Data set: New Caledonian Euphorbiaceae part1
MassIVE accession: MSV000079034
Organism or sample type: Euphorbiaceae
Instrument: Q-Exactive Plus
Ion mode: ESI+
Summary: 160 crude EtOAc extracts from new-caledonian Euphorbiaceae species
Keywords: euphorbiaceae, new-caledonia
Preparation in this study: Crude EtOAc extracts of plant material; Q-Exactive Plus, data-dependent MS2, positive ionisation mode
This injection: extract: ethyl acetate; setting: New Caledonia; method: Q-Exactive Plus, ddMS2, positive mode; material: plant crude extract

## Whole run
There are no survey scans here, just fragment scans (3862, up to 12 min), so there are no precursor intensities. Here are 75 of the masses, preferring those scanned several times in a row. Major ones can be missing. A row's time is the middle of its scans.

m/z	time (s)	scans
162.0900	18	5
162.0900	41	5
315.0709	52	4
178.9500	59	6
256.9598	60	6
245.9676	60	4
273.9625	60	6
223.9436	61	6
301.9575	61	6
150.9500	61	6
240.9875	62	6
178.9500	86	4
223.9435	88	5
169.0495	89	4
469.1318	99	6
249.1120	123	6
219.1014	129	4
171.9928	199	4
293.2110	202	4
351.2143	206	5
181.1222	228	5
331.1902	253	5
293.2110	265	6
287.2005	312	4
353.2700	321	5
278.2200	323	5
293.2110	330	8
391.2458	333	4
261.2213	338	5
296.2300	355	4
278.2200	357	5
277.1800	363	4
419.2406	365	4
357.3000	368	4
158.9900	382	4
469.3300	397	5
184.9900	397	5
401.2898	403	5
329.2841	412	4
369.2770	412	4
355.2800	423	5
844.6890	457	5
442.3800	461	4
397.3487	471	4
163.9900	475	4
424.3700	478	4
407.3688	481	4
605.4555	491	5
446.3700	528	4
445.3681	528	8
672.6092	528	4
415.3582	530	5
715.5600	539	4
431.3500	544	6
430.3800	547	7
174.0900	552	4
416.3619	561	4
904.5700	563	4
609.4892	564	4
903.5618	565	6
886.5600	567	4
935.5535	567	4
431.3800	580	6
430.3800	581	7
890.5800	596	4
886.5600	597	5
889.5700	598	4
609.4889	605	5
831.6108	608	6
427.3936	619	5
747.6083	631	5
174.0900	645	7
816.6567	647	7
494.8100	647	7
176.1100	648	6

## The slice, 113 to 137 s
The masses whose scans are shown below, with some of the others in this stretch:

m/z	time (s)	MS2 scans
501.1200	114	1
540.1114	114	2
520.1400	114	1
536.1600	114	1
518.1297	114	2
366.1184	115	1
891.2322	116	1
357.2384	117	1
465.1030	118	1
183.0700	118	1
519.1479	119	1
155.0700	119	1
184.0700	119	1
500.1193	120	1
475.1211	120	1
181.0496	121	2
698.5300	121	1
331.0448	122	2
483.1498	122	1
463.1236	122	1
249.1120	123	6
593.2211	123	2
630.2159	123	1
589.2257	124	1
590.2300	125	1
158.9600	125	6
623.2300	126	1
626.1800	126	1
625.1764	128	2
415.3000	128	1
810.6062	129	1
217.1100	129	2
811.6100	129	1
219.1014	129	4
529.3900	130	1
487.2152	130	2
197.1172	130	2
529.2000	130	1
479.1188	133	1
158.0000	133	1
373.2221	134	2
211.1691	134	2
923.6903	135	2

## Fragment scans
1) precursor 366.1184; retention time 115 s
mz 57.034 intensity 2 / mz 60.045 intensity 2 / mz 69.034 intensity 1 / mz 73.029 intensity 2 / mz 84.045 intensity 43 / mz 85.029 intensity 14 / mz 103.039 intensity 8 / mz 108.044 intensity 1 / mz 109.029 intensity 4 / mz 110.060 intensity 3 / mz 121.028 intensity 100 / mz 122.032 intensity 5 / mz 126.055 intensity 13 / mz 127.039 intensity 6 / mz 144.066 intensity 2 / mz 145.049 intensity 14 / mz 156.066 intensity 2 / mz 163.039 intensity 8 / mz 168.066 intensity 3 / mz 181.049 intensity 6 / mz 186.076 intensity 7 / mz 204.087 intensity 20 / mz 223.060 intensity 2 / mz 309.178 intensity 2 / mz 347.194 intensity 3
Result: Fragments with one fitting formula: 127.039 C6H7O3+, 126.055 C6H8NO2+, 103.039 C4H7O3+, 85.029 C4H5O2+, 84.045 C4H6NO+. Commonly read as 84.045 (glutamate or glutamine fragment), though other structures fit. No confident formula. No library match.

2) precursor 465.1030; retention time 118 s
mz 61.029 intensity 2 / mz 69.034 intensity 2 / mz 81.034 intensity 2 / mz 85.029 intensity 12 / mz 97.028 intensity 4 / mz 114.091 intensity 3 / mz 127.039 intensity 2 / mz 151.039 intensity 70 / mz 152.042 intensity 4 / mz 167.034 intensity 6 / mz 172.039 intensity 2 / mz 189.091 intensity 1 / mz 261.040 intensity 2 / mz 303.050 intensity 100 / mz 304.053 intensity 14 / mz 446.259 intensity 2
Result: Tentative: Hyperoside (C21H20O12, [M+H]+), O=c1c(OC2OC(CO)C(O)C(O)C2O)c(-c2ccc(O)c(O)c2)oc2cc(O)cc(O)c12, or a close isomer. The spectrum does not separate it from Isoquercitroside (O=c1c(OC2OC(C(O)CO)C(O)C2O)c(-c2ccc(O)c(O)c2)oc2cc(O)cc(O)c12).
Peak formulas, by exact mass: 303.050 C15H11O7+; 97.028 C5H5O2+; 85.029 C4H5O2+; 81.034 C5H5O+

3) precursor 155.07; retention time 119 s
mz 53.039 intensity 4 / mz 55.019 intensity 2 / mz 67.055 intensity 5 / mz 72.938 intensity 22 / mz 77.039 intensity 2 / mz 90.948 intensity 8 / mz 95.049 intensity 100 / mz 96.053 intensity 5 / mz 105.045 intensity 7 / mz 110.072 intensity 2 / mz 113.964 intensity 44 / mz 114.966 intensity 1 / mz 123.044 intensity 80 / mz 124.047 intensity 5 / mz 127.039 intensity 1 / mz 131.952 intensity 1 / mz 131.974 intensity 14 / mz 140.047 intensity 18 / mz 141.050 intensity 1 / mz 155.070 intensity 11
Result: [M+H]+, C8H10O3, OCCc1ccc(O)c(O)c1, Hydroxytyrosol [level 2]. Belongs to Benzenoids / Phenols.
Peak formulas, by exact mass: 155.070 C8H11O3+ (precursor); 140.047 C7H8O3+•; 123.044 C7H7O2+ (CH4O lost); 95.049 C6H7O+ (C2H4O2 lost); 67.055 C5H7+ (C3H4O3 lost); 53.039 C4H5+

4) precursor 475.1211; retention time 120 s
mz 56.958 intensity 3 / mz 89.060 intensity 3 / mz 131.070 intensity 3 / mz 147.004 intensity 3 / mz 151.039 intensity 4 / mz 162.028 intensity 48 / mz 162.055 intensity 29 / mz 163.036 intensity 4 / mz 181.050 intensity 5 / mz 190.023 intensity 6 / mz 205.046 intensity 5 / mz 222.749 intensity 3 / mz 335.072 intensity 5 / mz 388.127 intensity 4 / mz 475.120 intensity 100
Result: Fragments with one fitting formula: 131.070 C6H11O3+, 89.060 C4H9O2+. No confident formula. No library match.

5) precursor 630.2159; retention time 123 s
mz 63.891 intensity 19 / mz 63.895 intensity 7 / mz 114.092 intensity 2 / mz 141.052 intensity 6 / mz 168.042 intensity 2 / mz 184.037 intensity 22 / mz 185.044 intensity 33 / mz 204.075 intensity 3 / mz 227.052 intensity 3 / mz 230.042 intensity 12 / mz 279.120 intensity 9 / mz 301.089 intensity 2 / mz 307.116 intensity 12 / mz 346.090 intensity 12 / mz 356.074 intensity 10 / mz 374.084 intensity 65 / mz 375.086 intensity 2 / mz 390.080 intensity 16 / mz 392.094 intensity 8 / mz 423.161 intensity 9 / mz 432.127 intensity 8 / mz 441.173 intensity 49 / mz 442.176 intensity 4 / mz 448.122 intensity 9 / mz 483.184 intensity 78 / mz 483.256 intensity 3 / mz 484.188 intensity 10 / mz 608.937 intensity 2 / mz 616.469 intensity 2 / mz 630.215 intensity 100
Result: No confident formula. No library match.

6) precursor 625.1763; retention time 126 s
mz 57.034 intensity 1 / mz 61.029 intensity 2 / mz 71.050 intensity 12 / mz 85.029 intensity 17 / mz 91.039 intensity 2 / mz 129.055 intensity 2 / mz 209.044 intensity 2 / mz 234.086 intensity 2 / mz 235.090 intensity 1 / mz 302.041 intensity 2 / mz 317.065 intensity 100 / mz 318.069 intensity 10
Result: C28H32O16, seen as [M+H]+. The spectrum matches isorhamnetin-3-O-rutinoside, COc1cc(-c2oc3cc(O)cc(O)c3c(=O)c2OC2OC(COC3OC(C)C(O)C(O)C3O)C(O)C(O)C2O)ccc1O (MSI level 2). A positional isomer or stereoisomer could give the same spectrum. Belongs to Phenylpropanoids and polyketides / Flavonoids.
Peak formulas, by exact mass: 317.065 C16H13O7+; 129.055 C6H9O3+; 91.039 C3H7O3+; 85.029 C4H5O2+; 71.050 C4H7O+; 61.029 C2H5O2+; 57.034 C3H5O+

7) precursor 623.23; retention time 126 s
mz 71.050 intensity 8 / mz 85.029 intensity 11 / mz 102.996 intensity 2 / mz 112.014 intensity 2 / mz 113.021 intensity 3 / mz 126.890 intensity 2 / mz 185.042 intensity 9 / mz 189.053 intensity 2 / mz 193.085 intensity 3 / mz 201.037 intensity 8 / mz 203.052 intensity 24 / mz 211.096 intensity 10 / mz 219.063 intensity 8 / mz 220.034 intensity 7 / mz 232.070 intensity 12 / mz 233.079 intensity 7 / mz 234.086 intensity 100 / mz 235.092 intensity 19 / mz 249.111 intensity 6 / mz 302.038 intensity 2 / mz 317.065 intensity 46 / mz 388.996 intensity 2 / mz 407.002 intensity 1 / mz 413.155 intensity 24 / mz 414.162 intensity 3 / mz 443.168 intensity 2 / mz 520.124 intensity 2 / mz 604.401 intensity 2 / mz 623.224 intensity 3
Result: Fragments with one fitting formula: 85.029 C4H5O2+, 71.050 C4H7O+. No confident formula. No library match.

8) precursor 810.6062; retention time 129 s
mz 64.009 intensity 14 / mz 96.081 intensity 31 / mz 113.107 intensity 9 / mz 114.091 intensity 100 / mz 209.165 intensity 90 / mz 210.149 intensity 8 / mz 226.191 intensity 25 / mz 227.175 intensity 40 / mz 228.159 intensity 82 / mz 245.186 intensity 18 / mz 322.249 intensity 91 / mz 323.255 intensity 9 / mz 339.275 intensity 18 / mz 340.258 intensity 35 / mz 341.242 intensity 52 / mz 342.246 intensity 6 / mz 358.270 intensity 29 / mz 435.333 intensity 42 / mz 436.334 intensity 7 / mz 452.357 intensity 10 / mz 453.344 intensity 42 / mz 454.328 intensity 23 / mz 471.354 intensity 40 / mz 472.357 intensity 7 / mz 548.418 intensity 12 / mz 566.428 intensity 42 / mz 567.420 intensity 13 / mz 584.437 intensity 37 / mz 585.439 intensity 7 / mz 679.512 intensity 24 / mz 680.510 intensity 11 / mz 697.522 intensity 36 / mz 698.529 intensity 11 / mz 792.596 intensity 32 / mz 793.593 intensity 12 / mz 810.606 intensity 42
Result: Fragments with one fitting formula: 114.091 C6H12NO+, 113.107 C6H13N2+, 96.081 C6H10N+. No confident formula. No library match.

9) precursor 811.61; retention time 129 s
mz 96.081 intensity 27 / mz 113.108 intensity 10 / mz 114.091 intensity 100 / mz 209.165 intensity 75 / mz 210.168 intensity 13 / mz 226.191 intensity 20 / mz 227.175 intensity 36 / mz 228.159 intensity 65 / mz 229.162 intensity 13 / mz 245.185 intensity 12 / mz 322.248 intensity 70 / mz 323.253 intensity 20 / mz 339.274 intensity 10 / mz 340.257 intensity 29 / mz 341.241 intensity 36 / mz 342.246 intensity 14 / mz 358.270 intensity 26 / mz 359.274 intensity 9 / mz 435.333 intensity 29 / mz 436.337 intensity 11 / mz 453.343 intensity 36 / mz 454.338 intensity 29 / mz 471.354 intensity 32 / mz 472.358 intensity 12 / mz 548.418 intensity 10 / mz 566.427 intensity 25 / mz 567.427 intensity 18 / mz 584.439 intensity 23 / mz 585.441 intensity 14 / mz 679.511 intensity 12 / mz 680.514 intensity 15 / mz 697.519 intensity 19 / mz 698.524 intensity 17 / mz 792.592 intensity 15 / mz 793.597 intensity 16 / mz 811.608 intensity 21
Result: Likely formula C42H79N7O8 ([M+H]+, ion C42H80N7O8+). What was isolated is the M+1 isotope of that ion.

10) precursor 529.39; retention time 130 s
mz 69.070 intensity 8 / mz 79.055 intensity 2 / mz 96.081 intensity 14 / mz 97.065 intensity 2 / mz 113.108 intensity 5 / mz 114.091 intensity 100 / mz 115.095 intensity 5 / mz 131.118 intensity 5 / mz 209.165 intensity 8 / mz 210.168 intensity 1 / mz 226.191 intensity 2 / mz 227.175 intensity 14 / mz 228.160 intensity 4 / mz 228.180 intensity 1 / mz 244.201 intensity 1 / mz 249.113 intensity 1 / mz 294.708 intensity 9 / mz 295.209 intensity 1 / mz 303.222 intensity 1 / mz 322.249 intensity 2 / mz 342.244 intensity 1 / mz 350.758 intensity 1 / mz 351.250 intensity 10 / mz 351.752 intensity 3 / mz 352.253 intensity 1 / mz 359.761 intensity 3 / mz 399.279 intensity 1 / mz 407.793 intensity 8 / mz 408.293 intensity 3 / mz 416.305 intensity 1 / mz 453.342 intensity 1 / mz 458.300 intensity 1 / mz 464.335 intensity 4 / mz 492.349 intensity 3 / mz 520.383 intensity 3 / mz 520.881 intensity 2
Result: Fragments with one fitting formula: 131.118 C6H15N2O+, 114.091 C6H12NO+, 96.081 C6H10N+, 69.070 C5H9+. No confident formula. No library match.

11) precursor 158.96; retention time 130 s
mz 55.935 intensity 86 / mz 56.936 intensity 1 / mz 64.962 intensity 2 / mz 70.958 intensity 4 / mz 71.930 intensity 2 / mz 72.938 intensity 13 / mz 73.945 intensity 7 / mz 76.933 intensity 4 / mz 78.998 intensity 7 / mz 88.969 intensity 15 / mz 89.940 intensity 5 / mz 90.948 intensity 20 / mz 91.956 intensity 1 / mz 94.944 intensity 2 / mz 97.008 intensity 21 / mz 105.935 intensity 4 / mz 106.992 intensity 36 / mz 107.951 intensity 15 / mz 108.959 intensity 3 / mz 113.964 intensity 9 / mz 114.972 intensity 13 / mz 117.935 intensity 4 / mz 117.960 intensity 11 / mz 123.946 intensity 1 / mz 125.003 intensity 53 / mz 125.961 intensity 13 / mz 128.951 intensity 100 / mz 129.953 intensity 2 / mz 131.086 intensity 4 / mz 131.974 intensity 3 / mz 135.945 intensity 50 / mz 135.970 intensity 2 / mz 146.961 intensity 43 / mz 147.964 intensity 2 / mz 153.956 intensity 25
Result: Reads as inorganic or metal-containing ion.

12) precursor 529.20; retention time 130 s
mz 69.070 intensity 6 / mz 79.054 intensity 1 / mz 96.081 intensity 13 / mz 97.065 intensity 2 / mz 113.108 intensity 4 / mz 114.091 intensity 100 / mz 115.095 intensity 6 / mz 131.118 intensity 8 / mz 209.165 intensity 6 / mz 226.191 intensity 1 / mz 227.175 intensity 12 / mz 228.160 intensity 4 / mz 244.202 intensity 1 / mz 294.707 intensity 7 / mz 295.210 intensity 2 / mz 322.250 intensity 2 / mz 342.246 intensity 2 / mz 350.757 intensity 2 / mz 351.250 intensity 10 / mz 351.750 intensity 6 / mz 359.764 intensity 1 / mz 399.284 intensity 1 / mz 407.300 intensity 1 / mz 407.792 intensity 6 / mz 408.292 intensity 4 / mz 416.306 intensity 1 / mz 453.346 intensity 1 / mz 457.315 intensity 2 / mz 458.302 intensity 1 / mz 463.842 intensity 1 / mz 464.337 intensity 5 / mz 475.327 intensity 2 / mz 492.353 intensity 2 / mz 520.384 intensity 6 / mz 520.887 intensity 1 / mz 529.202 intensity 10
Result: Fragments with one fitting formula: 131.118 C6H15N2O+, 114.091 C6H12NO+, 96.081 C6H10N+, 69.070 C5H9+. No confident formula. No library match.

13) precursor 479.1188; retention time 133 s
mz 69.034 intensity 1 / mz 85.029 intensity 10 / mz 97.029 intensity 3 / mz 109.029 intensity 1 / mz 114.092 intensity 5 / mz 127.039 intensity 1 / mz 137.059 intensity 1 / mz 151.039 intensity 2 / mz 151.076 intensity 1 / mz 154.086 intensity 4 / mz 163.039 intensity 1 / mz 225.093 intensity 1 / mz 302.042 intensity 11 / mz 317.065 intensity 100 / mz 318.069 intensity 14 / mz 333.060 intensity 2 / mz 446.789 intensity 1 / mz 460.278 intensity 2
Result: C22H22O12, seen as [M+H]+. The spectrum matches Isorhamnetin-3-O-glucoside, COc1cc(-c2oc3cc(O)cc(O)c3c(=O)c2OC2OC(CO)C(O)C(O)C2O)ccc1O (MSI level 2). Alternative with the same formula: Azaleatin 3-O-glucoside (COc1cc(O)cc2oc(-c3ccc(O)c(O)c3)c(OC3OC(CO)C(O)C(O)C3O)c(=O)c12).
Peak formulas, by exact mass: 317.065 C16H13O7+; 302.042 C15H10O7+•; 127.039 C6H7O3+; 97.029 C5H5O2+; 85.029 C4H5O2+; 69.034 C4H5O+

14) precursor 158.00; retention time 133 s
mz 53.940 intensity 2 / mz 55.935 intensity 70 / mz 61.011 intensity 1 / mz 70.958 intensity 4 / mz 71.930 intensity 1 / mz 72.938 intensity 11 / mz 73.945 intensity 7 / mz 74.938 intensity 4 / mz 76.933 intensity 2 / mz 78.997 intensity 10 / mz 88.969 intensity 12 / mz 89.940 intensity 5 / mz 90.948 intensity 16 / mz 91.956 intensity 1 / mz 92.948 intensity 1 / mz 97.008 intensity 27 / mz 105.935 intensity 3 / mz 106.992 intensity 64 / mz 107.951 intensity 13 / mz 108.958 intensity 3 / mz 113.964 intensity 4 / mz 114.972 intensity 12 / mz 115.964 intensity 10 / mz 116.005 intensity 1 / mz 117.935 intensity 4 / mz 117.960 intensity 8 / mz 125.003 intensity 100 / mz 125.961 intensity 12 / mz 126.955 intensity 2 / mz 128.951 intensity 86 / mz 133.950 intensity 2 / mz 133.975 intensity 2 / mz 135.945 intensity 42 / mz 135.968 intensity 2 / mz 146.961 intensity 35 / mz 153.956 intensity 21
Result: Reads as inorganic or metal-containing ion.

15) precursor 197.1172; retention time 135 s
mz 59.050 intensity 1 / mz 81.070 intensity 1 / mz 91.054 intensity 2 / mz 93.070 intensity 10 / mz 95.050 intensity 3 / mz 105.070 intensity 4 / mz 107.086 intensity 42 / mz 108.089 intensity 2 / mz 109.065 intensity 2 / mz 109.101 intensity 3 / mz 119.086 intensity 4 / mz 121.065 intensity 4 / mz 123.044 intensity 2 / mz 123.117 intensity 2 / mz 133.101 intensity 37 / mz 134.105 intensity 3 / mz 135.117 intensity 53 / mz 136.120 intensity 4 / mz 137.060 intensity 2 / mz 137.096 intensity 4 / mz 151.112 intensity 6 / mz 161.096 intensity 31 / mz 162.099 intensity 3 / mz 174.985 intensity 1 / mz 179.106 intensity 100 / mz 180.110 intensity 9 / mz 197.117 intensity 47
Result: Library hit: Loliolide; C11H16O3; [M+H]+; CC1(C)CC(O)CC2(C)OC(=O)C=C12. (Organoheterocyclic compounds / Benzofurans).
Peak formulas, by exact mass: 197.117 C11H17O3+ (precursor); 179.106 C11H15O2+ (H2O lost); 161.096 C11H13O+ (2 H2O lost); 151.112 C10H15O+ (CH2O2 lost); 137.096 C9H13O+ (C2H4O2 lost); 137.060 C8H9O2+ (C3H8O lost); 135.117 C10H15+ (CH2O3 lost); 133.101 C10H13+ (CH2O2 + H2O lost); 123.117 C9H15+ (C2H2O3 lost); 123.044 C7H7O2+ (C4H10O lost); 121.065 C8H9O+ (C3H8O2 lost); 119.086 C9H11+ (C2H6O3 lost); 109.101 C8H13+ (C3H4O3 lost); 109.065 C7H9O+ (C4H8O2 lost); 107.086 C8H11+ (C3H6O3 lost); 105.070 C8H9+ (C3H8O3 lost); 95.050 C6H7O+; 93.070 C7H9+; 91.054 C7H7+; 81.070 C6H9+

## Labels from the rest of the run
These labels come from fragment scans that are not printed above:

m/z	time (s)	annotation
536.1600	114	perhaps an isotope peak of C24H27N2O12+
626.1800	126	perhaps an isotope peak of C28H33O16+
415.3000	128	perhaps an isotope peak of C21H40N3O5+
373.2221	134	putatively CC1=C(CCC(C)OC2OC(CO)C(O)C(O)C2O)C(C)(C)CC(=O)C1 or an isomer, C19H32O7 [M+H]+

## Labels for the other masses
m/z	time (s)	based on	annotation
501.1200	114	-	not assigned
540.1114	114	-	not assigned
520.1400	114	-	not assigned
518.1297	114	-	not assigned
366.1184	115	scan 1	not assigned
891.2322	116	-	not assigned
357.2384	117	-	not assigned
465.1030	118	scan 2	tentatively Hyperoside or an isomer, C21H20O12 [M+H]+
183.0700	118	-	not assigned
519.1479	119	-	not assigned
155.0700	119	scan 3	putatively Hydroxytyrosol, C8H10O3 [M+H]+
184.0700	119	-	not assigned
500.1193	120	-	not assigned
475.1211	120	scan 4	not assigned
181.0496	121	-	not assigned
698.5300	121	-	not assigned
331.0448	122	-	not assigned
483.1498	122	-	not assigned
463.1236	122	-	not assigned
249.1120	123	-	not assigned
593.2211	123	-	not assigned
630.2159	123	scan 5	not assigned
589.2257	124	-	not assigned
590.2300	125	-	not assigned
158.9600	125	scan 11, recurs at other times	probably an inorganic or metal-containing ion (perhaps background, or a peak's tail)
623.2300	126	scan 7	not assigned
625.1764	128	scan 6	putatively isorhamnetin-3-O-rutinoside or an isomer, C28H32O16 [M+H]+
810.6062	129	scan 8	not assigned
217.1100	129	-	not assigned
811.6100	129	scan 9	perhaps an isotope peak of C42H80N7O8+
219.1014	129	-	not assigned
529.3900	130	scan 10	not assigned
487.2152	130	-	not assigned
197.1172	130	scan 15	putatively Loliolide, C11H16O3 [M+H]+
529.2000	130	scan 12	not assigned
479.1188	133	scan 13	putatively Isorhamnetin-3-O-glucoside or an isomer, C22H22O12 [M+H]+
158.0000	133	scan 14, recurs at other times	probably an inorganic or metal-containing ion (perhaps background, or a peak's tail)
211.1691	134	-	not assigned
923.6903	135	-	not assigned